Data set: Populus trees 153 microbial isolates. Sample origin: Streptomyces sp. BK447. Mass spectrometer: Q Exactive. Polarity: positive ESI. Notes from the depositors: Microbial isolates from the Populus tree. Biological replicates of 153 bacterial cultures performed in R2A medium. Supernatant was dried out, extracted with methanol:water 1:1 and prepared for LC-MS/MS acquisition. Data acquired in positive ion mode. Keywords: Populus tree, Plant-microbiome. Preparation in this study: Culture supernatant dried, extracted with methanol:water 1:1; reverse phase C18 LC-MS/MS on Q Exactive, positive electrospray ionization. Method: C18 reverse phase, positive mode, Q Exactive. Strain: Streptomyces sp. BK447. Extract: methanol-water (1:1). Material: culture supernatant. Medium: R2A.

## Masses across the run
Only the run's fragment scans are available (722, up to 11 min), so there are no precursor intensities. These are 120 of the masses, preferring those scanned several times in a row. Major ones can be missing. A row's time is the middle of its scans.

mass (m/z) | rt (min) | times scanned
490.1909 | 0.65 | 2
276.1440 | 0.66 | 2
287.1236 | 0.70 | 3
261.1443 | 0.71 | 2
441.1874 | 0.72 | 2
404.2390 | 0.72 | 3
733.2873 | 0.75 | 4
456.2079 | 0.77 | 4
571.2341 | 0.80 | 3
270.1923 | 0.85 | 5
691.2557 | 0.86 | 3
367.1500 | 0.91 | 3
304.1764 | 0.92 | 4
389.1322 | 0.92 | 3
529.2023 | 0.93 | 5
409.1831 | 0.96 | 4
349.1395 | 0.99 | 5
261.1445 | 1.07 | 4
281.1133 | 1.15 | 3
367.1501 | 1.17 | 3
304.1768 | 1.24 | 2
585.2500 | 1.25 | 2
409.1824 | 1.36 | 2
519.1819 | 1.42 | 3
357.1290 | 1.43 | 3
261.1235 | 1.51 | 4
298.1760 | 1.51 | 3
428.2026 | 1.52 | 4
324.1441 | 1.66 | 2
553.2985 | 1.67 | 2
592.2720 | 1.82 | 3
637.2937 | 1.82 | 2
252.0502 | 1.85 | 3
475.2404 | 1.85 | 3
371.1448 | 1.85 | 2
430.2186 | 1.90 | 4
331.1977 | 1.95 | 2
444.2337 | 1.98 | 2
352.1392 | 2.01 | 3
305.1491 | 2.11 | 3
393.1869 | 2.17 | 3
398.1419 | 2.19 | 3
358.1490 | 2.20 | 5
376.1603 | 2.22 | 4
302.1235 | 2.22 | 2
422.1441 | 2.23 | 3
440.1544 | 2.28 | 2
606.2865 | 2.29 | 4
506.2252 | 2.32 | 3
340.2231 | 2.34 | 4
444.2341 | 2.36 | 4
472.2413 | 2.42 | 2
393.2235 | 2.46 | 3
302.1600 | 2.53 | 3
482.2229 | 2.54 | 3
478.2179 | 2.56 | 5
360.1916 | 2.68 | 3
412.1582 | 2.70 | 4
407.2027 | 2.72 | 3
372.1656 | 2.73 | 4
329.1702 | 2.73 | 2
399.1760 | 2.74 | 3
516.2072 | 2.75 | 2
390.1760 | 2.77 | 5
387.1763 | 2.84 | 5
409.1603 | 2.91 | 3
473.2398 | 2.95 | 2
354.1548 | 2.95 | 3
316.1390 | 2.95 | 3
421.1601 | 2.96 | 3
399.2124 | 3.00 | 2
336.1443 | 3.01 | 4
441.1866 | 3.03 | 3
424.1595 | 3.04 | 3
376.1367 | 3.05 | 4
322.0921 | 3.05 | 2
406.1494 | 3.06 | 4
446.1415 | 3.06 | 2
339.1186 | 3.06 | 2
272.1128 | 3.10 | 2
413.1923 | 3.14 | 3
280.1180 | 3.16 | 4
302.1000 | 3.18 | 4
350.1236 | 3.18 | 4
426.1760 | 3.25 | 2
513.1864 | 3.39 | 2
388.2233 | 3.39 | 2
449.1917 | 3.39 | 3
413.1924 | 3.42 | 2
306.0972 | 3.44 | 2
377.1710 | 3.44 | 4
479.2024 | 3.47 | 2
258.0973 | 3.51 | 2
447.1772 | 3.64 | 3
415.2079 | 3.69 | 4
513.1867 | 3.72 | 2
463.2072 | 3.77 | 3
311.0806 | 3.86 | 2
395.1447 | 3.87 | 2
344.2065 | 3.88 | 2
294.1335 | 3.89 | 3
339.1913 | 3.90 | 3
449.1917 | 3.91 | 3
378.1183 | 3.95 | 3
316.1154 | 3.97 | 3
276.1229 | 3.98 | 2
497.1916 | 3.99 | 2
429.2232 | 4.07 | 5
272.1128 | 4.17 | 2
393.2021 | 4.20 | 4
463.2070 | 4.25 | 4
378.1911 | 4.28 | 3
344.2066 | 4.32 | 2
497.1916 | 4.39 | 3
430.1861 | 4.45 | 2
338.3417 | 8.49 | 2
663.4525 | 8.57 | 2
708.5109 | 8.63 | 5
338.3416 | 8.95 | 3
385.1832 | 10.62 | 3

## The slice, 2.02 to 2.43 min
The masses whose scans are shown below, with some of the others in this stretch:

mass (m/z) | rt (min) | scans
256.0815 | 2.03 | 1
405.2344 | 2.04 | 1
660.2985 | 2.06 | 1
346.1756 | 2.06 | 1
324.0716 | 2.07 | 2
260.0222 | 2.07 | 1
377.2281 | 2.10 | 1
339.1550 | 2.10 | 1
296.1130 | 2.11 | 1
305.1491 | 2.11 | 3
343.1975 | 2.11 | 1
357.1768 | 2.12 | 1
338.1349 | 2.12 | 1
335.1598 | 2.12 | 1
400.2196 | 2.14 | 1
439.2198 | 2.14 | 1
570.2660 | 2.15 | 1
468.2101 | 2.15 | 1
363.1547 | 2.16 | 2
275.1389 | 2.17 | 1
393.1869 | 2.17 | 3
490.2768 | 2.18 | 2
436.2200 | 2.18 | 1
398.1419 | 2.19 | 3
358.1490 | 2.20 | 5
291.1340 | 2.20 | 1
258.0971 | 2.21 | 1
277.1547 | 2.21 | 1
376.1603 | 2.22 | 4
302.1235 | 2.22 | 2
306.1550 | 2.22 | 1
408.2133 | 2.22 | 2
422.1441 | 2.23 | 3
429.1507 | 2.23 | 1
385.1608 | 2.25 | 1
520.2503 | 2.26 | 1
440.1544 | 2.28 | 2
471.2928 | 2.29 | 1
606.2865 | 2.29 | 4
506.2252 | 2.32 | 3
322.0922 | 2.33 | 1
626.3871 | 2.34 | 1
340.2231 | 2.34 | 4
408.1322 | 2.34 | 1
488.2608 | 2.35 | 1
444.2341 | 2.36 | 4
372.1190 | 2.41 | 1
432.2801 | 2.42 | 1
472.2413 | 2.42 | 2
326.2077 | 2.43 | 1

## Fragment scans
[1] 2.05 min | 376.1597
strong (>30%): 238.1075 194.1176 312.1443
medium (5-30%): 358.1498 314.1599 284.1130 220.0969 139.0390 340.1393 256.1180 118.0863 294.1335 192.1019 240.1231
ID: Ion formula C16H26NO9+; adduct and structure open. Class: Carboxylic acids and derivatives.
Peak formulas, by exact mass:
- 358.1498 = C16H24NO8+ (loss of H2O)
- 340.1393 = C16H22NO7+ (loss of 2 H2O)
- 314.1599 = C15H24NO6+ (loss of CH2O3)
- 312.1443 = C15H22NO6+ (loss of CH2O2 + H2O)
- 294.1335 = C15H20NO5+
- 284.1130 = C13H18NO6+ (loss of C3H8O3)
- 256.1180 = C12H18NO5+ (loss of C4H8O4)
- 240.1231 = C12H18NO4+ (loss of C4H8O5)
- 238.1075 = C12H16NO4+ (loss of C4H10O5)
- 194.1176 = C11H16NO2+ (loss of C5H10O7)
- 192.1019 = C11H14NO2+ (loss of C5H12O7)
- 139.0390 = C7H7O3+
- 118.0863 = C5H12NO2+

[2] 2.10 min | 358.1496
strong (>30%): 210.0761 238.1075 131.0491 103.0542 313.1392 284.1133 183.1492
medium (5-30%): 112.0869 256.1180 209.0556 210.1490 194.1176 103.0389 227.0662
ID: Ion formula probably C16H24NO8+.
Peak formulas, by exact mass:
- 284.1133 = C13H18NO6+ (loss of C3H6O2)
- 256.1180 = C12H18NO5+ (loss of C4H6O3)
- 238.1075 = C12H16NO4+ (loss of C4H8O4)
- 210.1490 = C12H20NO2+ (loss of C4H4O6)
- 210.0761 = C10H12NO4+ (loss of C6H12O4)
- 194.1176 = C11H16NO2+ (loss of C5H8O6)
- 131.0491 = C9H7O+
- 103.0542 = C8H7+
- 103.0389 = C4H7O3+

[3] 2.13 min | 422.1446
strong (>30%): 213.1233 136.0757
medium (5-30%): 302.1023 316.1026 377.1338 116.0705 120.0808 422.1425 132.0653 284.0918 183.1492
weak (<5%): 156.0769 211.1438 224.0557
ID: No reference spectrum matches. Formula: undetermined. By mass alone: 136.0757 C8H10NO+, 132.0653 C5H10NO3+, 116.0705 C5H10NO2+. Possible markers: 136.0757 (tyrosine immonium).

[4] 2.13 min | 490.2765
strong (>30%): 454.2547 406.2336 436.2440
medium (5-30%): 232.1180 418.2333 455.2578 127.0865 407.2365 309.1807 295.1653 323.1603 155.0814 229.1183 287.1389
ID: Ion formula probably C22H40N3O9+. A better scan would help confirm this.
Peak formulas, by exact mass:
- 454.2547 = C22H36N3O7+ (loss of 2 H2O)
- 436.2440 = C22H34N3O6+ (loss of 3 H2O)
- 418.2333 = C22H32N3O5+
- 406.2336 = C21H32N3O5+
- 309.1807 = C16H25N2O4+ (loss of C6H15NO5)
- 295.1653 = C15H23N2O4+ (loss of C7H17NO5)
- 232.1180 = C10H18NO5+
- 229.1183 = C10H17N2O4+
- 155.0814 = C7H11N2O2+
- 127.0865 = C6H11N2O+

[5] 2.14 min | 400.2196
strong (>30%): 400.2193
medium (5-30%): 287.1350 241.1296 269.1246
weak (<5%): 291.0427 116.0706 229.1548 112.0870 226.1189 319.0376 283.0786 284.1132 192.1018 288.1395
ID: Ion formula probably C17H30N5O6+. This ion alone may not settle the call.
Peak formulas, by exact mass:
- 400.2193 = C17H30N5O6+ (precursor)
- 287.1350 = C11H19N4O5+ (loss of C6H11NO)
- 284.1132 = C13H18NO6+ (loss of C4H12N4)
- 269.1246 = C11H17N4O4+ (loss of C6H13NO2)
- 241.1296 = C10H17N4O3+ (loss of C7H13NO3)
- 229.1548 = C11H21N2O3+ (loss of C6H9N3O3)
- 226.1189 = C10H16N3O3+ (loss of C7H14N2O3)
- 192.1018 = C11H14NO2+
- 116.0706 = C5H10NO2+
- 112.0870 = C5H10N3+

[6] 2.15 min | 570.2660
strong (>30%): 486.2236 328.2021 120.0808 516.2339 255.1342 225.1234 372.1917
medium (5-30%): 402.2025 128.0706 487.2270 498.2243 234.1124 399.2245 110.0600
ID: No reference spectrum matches. Formula candidates: C26H40N3O11+ 0.70. Top candidate: [M+H]+ of C26H39N3O11. If C26H40N3O11+: assigned product ions: 516.2339 C26H34N3O8+, 498.2243 C26H32N3O7+, 486.2236 C25H32N3O7+, 402.2025 C21H28N3O5+, 372.1917 C20H26N3O4+, 328.2021 C19H26N3O2+, 255.1342 C12H19N2O4+, 234.1124 C13H16NO3+, 225.1234 C11H17N2O3+, 128.0706 C6H10NO2+, 110.0600 C6H8NO+. Precursor loses 3 H2O to 516.2339.

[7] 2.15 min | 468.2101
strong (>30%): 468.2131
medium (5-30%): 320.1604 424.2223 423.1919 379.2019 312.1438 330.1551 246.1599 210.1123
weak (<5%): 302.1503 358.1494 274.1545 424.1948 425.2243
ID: Ion formula probably C23H31N3NaO6+. This ion alone may not settle the call.
Peak formulas, by exact mass:
- 468.2131 = C23H31N3NaO6+ (precursor)
- 424.2223 = C22H31N3NaO4+ (loss of CO2)
- 379.2019 = C23H27N2O3+
- 358.1494 = C17H23N2NaO5+•
- 330.1551 = C16H23N2NaO4+•
- 320.1604 = C16H22N3O4+ (loss of C7H9NaO2)
- 312.1438 = C15H22NO6+ (loss of C8H9N2Na)
- 302.1503 = C16H20N3O3+ (loss of C7H11NaO3)
- 274.1545 = C15H20N3O2+ (loss of C8H11NaO4)
- 246.1599 = C14H20N3O+
- 210.1123 = C11H16NO3+

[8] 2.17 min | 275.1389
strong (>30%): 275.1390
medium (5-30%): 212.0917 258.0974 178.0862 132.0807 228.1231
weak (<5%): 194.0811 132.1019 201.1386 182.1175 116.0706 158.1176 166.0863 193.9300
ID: Ion formula probably C15H19N2O3+. A better scan would help confirm this.

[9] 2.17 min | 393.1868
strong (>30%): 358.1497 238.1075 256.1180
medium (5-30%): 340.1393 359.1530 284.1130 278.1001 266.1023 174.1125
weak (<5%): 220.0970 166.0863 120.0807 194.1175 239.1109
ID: Ion formula C16H29N2O9+; adduct and structure open. This ion alone may not settle the call.
Peak formulas, by exact mass:
- 358.1497 = C16H24NO8+ (loss of H2O + NH3)
- 340.1393 = C16H22NO7+ (loss of 2 H2O + NH3)
- 284.1130 = C13H18NO6+
- 266.1023 = C13H16NO5+
- 256.1180 = C12H18NO5+ (loss of C4H11NO4)
- 174.1125 = C8H16NO3+

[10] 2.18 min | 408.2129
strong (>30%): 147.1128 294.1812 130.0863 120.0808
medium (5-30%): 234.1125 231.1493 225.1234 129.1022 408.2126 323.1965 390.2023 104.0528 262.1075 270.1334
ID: C20H30N3O6+; most likely C20H29N3O6 as [M+H]+. No structure assigned.
Peak formulas, by exact mass:
- 408.2126 = C20H30N3O6+ (precursor)
- 390.2023 = C20H28N3O5+ (loss of H2O)
- 323.1965 = C17H27N2O4+ (loss of C3H3NO2)
- 294.1812 = C15H24N3O3+ (loss of C5H6O3)
- 270.1334 = C13H20NO5+ (loss of C7H10N2O)
- 262.1075 = C14H16NO4+ (loss of C6H14N2O2)
- 234.1125 = C13H16NO3+ (loss of C7H14N2O3)
- 231.1493 = C14H19N2O+ (loss of C6H11NO5)
- 225.1234 = C11H17N2O3+ (loss of C9H13NO3)
- 147.1128 = C6H15N2O2+
- 130.0863 = C6H12NO2+
- 129.1022 = C6H13N2O+

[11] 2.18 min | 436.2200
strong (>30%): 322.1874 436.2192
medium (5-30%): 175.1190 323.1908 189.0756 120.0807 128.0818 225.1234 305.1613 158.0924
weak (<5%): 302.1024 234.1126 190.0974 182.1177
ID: Ion formula probably C20H30N5O6+.
Peak formulas, by exact mass:
- 436.2192 = C20H30N5O6+ (precursor)
- 322.1874 = C15H24N5O3+ (loss of C5H6O3)
- 305.1613 = C15H21N4O3+ (loss of C5H9NO3)
- 302.1024 = C16H16NO5+ (loss of C4H14N4O)
- 234.1126 = C13H16NO3+
- 225.1234 = C11H17N2O3+
- 190.0974 = C10H12N3O+
- 189.0756 = C8H13O5+
- 182.1177 = C10H16NO2+
- 175.1190 = C6H15N4O2+
- 158.0924 = C6H12N3O2+
- 128.0818 = C5H10N3O+

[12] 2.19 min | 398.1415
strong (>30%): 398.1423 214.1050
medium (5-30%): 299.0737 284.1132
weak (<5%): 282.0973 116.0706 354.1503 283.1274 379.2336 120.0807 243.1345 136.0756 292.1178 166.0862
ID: Ion formula probably C16H25NNaO9+. A better scan would help confirm this.
Peak formulas, by exact mass:
- 398.1423 = C16H25NNaO9+ (precursor)
- 299.0737 = C11H16NaO8+ (loss of C5H9NO)
- 292.1178 = C15H18NO5+
- 284.1132 = C13H18NO6+ (loss of C3H7NaO3)
- 282.0973 = C13H16NO6+
- 214.1050 = C8H17NNaO4+ (loss of C8H8O5)
- 166.0862 = C9H12NO2+
- 136.0756 = C8H10NO+
- 116.0706 = C5H10NO2+

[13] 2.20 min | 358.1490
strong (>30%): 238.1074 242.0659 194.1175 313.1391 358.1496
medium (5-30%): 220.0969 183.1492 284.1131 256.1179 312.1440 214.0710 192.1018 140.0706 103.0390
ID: C16H24NO8+; most likely C16H23NO8 as [M+H]+. No structure assigned.
Peak formulas, by exact mass:
- 358.1496 = C16H24NO8+ (precursor)
- 312.1440 = C15H22NO6+ (loss of CH2O2)
- 284.1131 = C13H18NO6+ (loss of C3H6O2)
- 256.1179 = C12H18NO5+ (loss of C4H6O3)
- 242.0659 = C10H12NO6+ (loss of C6H12O2)
- 238.1074 = C12H16NO4+ (loss of C4H8O4)
- 220.0969 = C12H14NO3+ (loss of C4H10O5)
- 214.0710 = C9H12NO5+ (loss of C7H12O3)
- 194.1175 = C11H16NO2+ (loss of C5H8O6)
- 192.1018 = C11H14NO2+ (loss of C5H10O6)
- 140.0706 = C7H10NO2+
- 103.0390 = C4H7O3+

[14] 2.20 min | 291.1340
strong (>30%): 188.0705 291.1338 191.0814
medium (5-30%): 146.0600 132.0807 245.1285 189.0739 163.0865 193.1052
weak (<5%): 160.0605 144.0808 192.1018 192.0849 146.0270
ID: C15H19N2O4+; most likely C15H18N2O4 as [M+H]+. No structure assigned.
Peak formulas, by exact mass:
- 291.1338 = C15H19N2O4+ (precursor)
- 245.1285 = C14H17N2O2+ (loss of CH2O2)
- 191.0814 = C10H11N2O2+ (loss of C5H8O2)
- 188.0705 = C11H10NO2+ (loss of C4H9NO2)
- 163.0865 = C9H11N2O+ (loss of C6H8O3)
- 160.0605 = C6H10NO4+ (loss of C9H9N)
- 146.0600 = C9H8NO+ (loss of C6H11NO3)
- 132.0807 = C9H10N+ (loss of C6H9NO4)
Candidates for C15H18N2O4 [M+H]+, with the chance of each:
- CC(CC(=O)O)NC(Cc1c[nH]c2ccccc12)C(=O)O (0.18)
- COC(=O)C(C)NC(Cc1c[nH]c2ccccc12)C(=O)O (in silico) (0.09)
- not listed (0.73)

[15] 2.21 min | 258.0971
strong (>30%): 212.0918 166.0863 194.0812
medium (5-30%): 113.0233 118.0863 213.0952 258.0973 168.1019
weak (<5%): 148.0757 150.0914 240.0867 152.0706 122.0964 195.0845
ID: Ion formula C11H16NO6+; adduct and structure open.
Peak formulas, by exact mass:
- 258.0973 = C11H16NO6+ (precursor)
- 212.0918 = C10H14NO4+ (loss of CH2O2)
- 194.0812 = C10H12NO3+ (loss of CH2O2 + H2O)
- 168.1019 = C9H14NO2+ (loss of C2H2O4)
- 166.0863 = C9H12NO2+ (loss of C2H4O4)
- 118.0863 = C5H12NO2+ (loss of C6H4O4)
- 113.0233 = C5H5O3+ (loss of C6H11NO3)

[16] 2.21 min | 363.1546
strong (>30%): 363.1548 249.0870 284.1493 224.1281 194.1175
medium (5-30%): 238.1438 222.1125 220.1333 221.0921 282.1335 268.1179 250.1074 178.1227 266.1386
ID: Ion formula probably C18H23N2O6+.
Peak formulas, by exact mass:
- 363.1548 = C18H23N2O6+ (precursor)
- 282.1335 = C14H20NO5+ (loss of C4H3NO)
- 268.1179 = C13H18NO5+ (loss of C5H5NO)
- 266.1386 = C14H20NO4+ (loss of C4H3NO2)
- 250.1074 = C13H16NO4+ (loss of C5H7NO2)
- 249.0870 = C12H13N2O4+ (loss of C6H10O2)
- 238.1438 = C13H20NO3+ (loss of C5H3NO3)
- 224.1281 = C12H18NO3+ (loss of C6H5NO3)
- 222.1125 = C12H16NO3+ (loss of C6H7NO3)
- 221.0921 = C11H13N2O3+ (loss of C7H10O3)
- 220.1333 = C13H18NO2+ (loss of C5H5NO4)
- 194.1175 = C11H16NO2+ (loss of C7H7NO4)
- 178.1227 = C11H16NO+ (loss of C7H7NO5)

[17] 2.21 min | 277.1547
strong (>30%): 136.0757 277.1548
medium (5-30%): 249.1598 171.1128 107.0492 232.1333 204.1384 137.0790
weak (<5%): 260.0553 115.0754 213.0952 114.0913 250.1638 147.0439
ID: Ion formula C15H21N2O3+; adduct and structure open.
Peak formulas, by exact mass:
- 277.1548 = C15H21N2O3+ (precursor)
- 249.1598 = C14H21N2O2+ (loss of CO)
- 232.1333 = C14H18NO2+ (loss of CH3NO)
- 204.1384 = C13H18NO+ (loss of C2H3NO2)
- 171.1128 = C8H15N2O2+ (loss of C7H6O)
- 136.0757 = C8H10NO+ (loss of C7H11NO2)
- 107.0492 = C7H7O+ (loss of C8H14N2O2)

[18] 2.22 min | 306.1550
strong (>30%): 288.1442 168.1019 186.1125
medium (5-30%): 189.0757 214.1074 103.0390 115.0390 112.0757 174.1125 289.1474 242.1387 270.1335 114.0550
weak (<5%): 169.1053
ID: C13H24NO7+; most likely C13H23NO7 as [M+H]+. No structure assigned.
Peak formulas, by exact mass:
- 288.1442 = C13H22NO6+ (loss of H2O)
- 270.1335 = C13H20NO5+ (loss of 2 H2O)
- 242.1387 = C12H20NO4+ (loss of CH2O2 + H2O)
- 214.1074 = C10H16NO4+ (loss of C3H8O3)
- 189.0757 = C8H13O5+ (loss of C5H11NO2)
- 186.1125 = C9H16NO3+ (loss of C4H8O4)
- 174.1125 = C8H16NO3+ (loss of C5H8O4)
- 168.1019 = C9H14NO2+ (loss of C4H10O5)
- 115.0390 = C5H7O3+ (loss of C8H17NO4)
- 114.0550 = C5H8NO2+ (loss of C8H16O5)
- 112.0757 = C6H10NO+ (loss of C7H14O6)
- 103.0390 = C4H7O3+

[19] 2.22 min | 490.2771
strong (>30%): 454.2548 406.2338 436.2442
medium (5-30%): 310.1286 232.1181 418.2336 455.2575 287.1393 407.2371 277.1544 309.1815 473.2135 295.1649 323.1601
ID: Ion formula probably C22H40N3O9+. A better scan would help confirm this.
Peak formulas, by exact mass:
- 454.2548 = C22H36N3O7+ (loss of 2 H2O)
- 436.2442 = C22H34N3O6+ (loss of 3 H2O)
- 418.2336 = C22H32N3O5+
- 406.2338 = C21H32N3O5+
- 309.1815 = C16H25N2O4+ (loss of C6H15NO5)
- 295.1649 = C15H23N2O4+ (loss of C7H17NO5)
- 232.1181 = C10H18NO5+

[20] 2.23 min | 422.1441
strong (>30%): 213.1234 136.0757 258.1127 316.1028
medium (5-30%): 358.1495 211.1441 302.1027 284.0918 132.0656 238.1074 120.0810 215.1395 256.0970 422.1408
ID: Ion formula probably C20H24NO9+. This ion alone may not settle the call.
Peak formulas, by exact mass:
- 422.1408 = C20H24NO9+ (precursor)
- 316.1028 = C13H18NO8+ (loss of C7H6O)
- 302.1027 = C16H16NO5+ (loss of C4H8O4)
- 284.0918 = C16H14NO4+ (loss of C4H10O5)
- 258.1127 = C15H16NO3+ (loss of C5H8O6)
- 256.0970 = C15H14NO3+ (loss of C5H10O6)
- 238.1074 = C12H16NO4+ (loss of C8H8O5)
- 136.0757 = C8H10NO+
- 132.0656 = C5H10NO3+

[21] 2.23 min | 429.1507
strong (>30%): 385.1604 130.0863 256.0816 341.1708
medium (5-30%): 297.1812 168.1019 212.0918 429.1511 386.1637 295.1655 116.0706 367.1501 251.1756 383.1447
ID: Level 4: C18H24N2O10 | [M+H]+.
Peak formulas, by exact mass:
- 429.1511 = C18H25N2O10+ (precursor)
- 385.1604 = C17H25N2O8+ (loss of CO2)
- 383.1447 = C17H23N2O8+ (loss of CH2O2)
- 367.1501 = C17H23N2O7+ (loss of CH2O3)
- 341.1708 = C16H25N2O6+ (loss of C2O4)
- 297.1812 = C15H25N2O4+ (loss of C3O6)
- 295.1655 = C15H23N2O4+ (loss of C3H2O6)
- 256.0816 = C11H14NO6+ (loss of C7H11NO4)
- 251.1756 = C14H23N2O2+ (loss of C4H2O8)
- 212.0918 = C10H14NO4+
- 168.1019 = C9H14NO2+
- 130.0863 = C6H12NO2+
- 116.0706 = C5H10NO2+

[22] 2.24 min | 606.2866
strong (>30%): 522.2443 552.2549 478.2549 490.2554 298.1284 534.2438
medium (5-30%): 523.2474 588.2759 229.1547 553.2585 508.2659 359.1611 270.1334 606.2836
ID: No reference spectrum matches. Formula: undetermined. Precursor loses H2O to 588.2759, 3 H2O to 552.2549.

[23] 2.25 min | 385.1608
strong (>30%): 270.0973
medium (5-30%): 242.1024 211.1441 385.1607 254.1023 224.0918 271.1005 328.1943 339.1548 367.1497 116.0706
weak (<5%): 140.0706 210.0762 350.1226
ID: Ion formula probably C17H25N2O8+.
Peak formulas, by exact mass:
- 385.1607 = C17H25N2O8+ (precursor)
- 367.1497 = C17H23N2O7+ (loss of H2O)
- 350.1226 = C17H20NO7+ (loss of H2O + NH3)
- 339.1548 = C16H23N2O6+ (loss of CH2O2)
- 270.0973 = C12H16NO6+ (loss of C5H9NO2)
- 254.1023 = C12H16NO5+ (loss of C5H9NO3)
- 242.1024 = C11H16NO5+ (loss of C6H9NO3)
- 224.0918 = C11H14NO4+ (loss of C6H11NO4)
- 211.1441 = C11H19N2O2+ (loss of C6H6O6)
- 210.0762 = C10H12NO4+ (loss of C7H13NO4)
- 140.0706 = C7H10NO2+
- 116.0706 = C5H10NO2+

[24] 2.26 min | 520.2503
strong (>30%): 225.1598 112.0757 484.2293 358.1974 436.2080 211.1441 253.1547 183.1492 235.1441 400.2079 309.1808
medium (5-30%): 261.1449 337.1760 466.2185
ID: C22H38N3O11+; most likely C22H37N3O11 as [M+H]+. No structure assigned.
Peak formulas, by exact mass:
- 484.2293 = C22H34N3O9+ (loss of 2 H2O)
- 466.2185 = C22H32N3O8+ (loss of 3 H2O)
- 436.2080 = C21H30N3O7+
- 400.2079 = C18H30N3O7+ (loss of C4H8O4)
- 358.1974 = C16H28N3O6+ (loss of C6H10O5)
- 337.1760 = C17H25N2O5+ (loss of C5H13NO6)
- 309.1808 = C16H25N2O4+
- 261.1449 = C11H21N2O5+
- 253.1547 = C13H21N2O3+
- 235.1441 = C13H19N2O2+
- 225.1598 = C12H21N2O2+
- 211.1441 = C11H19N2O2+
- 183.1492 = C10H19N2O+
- 112.0757 = C6H10NO+

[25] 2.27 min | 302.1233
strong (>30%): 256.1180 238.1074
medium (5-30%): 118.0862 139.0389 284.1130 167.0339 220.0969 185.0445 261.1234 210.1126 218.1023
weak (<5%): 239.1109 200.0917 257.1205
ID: C13H20NO7+; most likely C13H19NO7 as [M+H]+. No structure assigned. Class: Carboxylic acids and derivatives.
Peak formulas, by exact mass:
- 284.1130 = C13H18NO6+ (loss of H2O)
- 256.1180 = C12H18NO5+ (loss of CH2O2)
- 238.1074 = C12H16NO4+ (loss of CH2O2 + H2O)
- 220.0969 = C12H14NO3+
- 218.1023 = C9H16NO5+ (loss of C4H4O2)
- 210.1126 = C11H16NO3+ (loss of C2H4O4)
- 200.0917 = C9H14NO4+ (loss of C4H6O3)
- 185.0445 = C8H9O5+ (loss of C5H11NO2)
- 167.0339 = C8H7O4+ (loss of C5H13NO3)
- 139.0389 = C7H7O3+ (loss of C6H13NO4)
- 118.0862 = C5H12NO2+ (loss of C8H8O5)

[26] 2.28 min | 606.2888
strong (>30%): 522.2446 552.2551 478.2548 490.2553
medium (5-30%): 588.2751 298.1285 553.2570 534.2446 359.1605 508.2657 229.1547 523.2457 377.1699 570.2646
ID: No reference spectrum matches. Formula: undetermined.

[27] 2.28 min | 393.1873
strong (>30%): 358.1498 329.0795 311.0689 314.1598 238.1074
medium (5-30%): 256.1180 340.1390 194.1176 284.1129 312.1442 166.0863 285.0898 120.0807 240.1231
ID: Ion formula probably C16H29N2O9+. This ion alone may not settle the call.
Peak formulas, by exact mass:
- 358.1498 = C16H24NO8+ (loss of H2O + NH3)
- 340.1390 = C16H22NO7+ (loss of 2 H2O + NH3)
- 314.1598 = C15H24NO6+ (loss of CH5NO3)
- 312.1442 = C15H22NO6+
- 284.1129 = C13H18NO6+
- 256.1180 = C12H18NO5+ (loss of C4H11NO4)
- 240.1231 = C12H18NO4+ (loss of C4H11NO5)
- 194.1176 = C11H16NO2+ (loss of C5H13NO7)
- 166.0863 = C9H12NO2+

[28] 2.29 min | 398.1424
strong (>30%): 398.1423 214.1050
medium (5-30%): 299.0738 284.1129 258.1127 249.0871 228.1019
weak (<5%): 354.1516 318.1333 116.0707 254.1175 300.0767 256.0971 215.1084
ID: Ion formula probably C16H25NNaO9+.
Peak formulas, by exact mass:
- 398.1423 = C16H25NNaO9+ (precursor)
- 354.1516 = C15H25NNaO7+ (loss of CO2)
- 299.0738 = C11H16NaO8+ (loss of C5H9NO)
- 284.1129 = C13H18NO6+ (loss of C3H7NaO3)
- 258.1127 = C15H16NO3+
- 256.0971 = C15H14NO3+
- 228.1019 = C14H14NO2+
- 214.1050 = C8H17NNaO4+ (loss of C8H8O5)
- 116.0707 = C5H10NO2+

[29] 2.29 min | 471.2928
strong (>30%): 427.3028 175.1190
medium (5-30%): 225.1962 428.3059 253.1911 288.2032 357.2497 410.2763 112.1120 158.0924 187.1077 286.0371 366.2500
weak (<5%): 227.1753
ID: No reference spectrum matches. Formula candidates: C21H39N6O6+ 0.15. Precursor loses CO2 to 427.3028. By mass alone: 158.0924 C6H12N3O2+, 112.1120 C7H14N+.

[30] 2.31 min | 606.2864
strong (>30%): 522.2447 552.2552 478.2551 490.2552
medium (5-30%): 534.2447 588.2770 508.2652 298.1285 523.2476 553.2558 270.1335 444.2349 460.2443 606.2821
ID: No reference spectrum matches. Formula: undetermined. Precursor loses H2O to 588.2770, 3 H2O to 552.2552, C6H10O5 to 444.2349.

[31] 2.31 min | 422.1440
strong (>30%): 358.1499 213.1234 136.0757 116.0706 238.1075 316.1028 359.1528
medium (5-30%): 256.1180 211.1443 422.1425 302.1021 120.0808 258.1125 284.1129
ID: Ion formula probably C20H24NO9+. This ion alone may not settle the call.
Peak formulas, by exact mass:
- 422.1425 = C20H24NO9+ (precursor)
- 316.1028 = C13H18NO8+ (loss of C7H6O)
- 302.1021 = C16H16NO5+ (loss of C4H8O4)
- 284.1129 = C13H18NO6+ (loss of C7H6O3)
- 258.1125 = C15H16NO3+ (loss of C5H8O6)
- 256.1180 = C12H18NO5+ (loss of C8H6O4)
- 238.1075 = C12H16NO4+ (loss of C8H8O5)
- 136.0757 = C8H10NO+
- 116.0706 = C5H10NO2+

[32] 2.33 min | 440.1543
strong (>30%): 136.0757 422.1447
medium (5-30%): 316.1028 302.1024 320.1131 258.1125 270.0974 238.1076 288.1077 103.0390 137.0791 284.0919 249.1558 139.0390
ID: C20H26NO10+; most likely C20H25NO10 as [M+H]+. No structure assigned.
Peak formulas, by exact mass:
- 422.1447 = C20H24NO9+ (loss of H2O)
- 320.1131 = C16H18NO6+ (loss of C4H8O4)
- 316.1028 = C13H18NO8+ (loss of C7H8O2)
- 302.1024 = C16H16NO5+ (loss of C4H10O5)
- 288.1077 = C12H18NO7+ (loss of C8H8O3)
- 270.0974 = C12H16NO6+ (loss of C8H10O4)
- 258.1125 = C15H16NO3+ (loss of C5H10O7)
- 238.1076 = C12H16NO4+
- 139.0390 = C7H7O3+
- 136.0757 = C8H10NO+
- 103.0390 = C4H7O3+

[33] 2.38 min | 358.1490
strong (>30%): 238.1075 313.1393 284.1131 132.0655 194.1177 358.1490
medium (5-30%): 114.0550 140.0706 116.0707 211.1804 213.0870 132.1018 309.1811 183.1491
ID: Ion formula probably C16H24NO8+. A better scan would help confirm this.
Peak formulas, by exact mass:
- 358.1490 = C16H24NO8+ (precursor)
- 284.1131 = C13H18NO6+ (loss of C3H6O2)
- 238.1075 = C12H16NO4+ (loss of C4H8O4)
- 194.1177 = C11H16NO2+ (loss of C5H8O6)
- 140.0706 = C7H10NO2+
- 132.1018 = C6H14NO2+
- 132.0655 = C5H10NO3+
- 116.0707 = C5H10NO2+
- 114.0550 = C5H8NO2+

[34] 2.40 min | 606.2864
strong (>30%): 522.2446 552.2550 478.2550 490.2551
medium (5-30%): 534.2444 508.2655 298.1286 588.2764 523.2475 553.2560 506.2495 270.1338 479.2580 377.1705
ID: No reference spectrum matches. Formula: undetermined. Precursor loses H2O to 588.2764, 3 H2O to 552.2550.

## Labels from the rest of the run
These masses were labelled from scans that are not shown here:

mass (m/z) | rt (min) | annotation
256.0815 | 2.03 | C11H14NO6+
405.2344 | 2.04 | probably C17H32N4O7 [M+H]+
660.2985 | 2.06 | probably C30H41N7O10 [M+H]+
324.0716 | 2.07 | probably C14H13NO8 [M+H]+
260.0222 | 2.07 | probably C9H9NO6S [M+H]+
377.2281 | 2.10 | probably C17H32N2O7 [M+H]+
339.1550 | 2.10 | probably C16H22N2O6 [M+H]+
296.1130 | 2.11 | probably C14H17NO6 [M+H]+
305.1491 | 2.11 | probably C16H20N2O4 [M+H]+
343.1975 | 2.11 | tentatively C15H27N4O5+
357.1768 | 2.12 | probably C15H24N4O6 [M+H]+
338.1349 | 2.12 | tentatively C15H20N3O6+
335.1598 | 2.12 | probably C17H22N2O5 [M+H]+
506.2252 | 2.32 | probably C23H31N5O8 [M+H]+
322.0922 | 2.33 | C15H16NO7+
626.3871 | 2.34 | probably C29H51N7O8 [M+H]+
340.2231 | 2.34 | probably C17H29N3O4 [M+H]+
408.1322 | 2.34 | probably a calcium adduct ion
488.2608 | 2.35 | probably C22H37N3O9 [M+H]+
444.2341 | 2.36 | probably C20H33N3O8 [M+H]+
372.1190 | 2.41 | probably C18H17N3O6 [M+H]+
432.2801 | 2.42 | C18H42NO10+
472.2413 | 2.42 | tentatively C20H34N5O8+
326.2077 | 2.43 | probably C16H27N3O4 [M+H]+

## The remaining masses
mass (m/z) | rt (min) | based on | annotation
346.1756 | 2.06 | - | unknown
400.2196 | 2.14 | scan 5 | tentatively C17H30N5O6+
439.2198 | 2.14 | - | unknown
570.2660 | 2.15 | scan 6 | unknown
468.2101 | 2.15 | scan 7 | tentatively C23H31N3NaO6+
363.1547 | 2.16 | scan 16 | tentatively C18H23N2O6+
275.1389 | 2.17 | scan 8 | tentatively C15H19N2O3+
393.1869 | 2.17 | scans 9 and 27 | probably C16H29N2O9+
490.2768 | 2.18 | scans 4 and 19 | tentatively C22H40N3O9+
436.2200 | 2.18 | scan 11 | tentatively C20H30N5O6+
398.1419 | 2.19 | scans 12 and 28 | tentatively C16H25NNaO9+
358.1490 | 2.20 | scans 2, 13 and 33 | probably C16H23NO8 [M+H]+
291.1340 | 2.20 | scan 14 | probably C15H18N2O4 [M+H]+
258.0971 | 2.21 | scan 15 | C11H16NO6+
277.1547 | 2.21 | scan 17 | C15H21N2O3+
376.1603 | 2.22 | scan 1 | C16H26NO9+
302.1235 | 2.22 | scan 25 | probably C13H19NO7 [M+H]+
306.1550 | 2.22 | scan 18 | probably C13H23NO7 [M+H]+
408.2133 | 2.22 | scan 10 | probably C20H29N3O6 [M+H]+
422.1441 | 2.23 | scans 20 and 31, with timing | probably [M+H-H2O]+ of the molecule that gives 440.1544 (C20H25NO10)
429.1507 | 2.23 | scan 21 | probably C18H24N2O10 [M+H]+
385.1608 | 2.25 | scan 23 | tentatively C17H25N2O8+
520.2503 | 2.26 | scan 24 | probably C22H37N3O11 [M+H]+
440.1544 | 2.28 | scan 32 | probably C20H25NO10 [M+H]+
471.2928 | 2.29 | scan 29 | unknown
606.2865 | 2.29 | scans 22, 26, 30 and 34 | unknown

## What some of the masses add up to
- At 2.28 min, 2 masses probably come from one molecule, C20H25NO10: 440.1544 [M+H]+ and 422.1441 [M+H-H2O]+.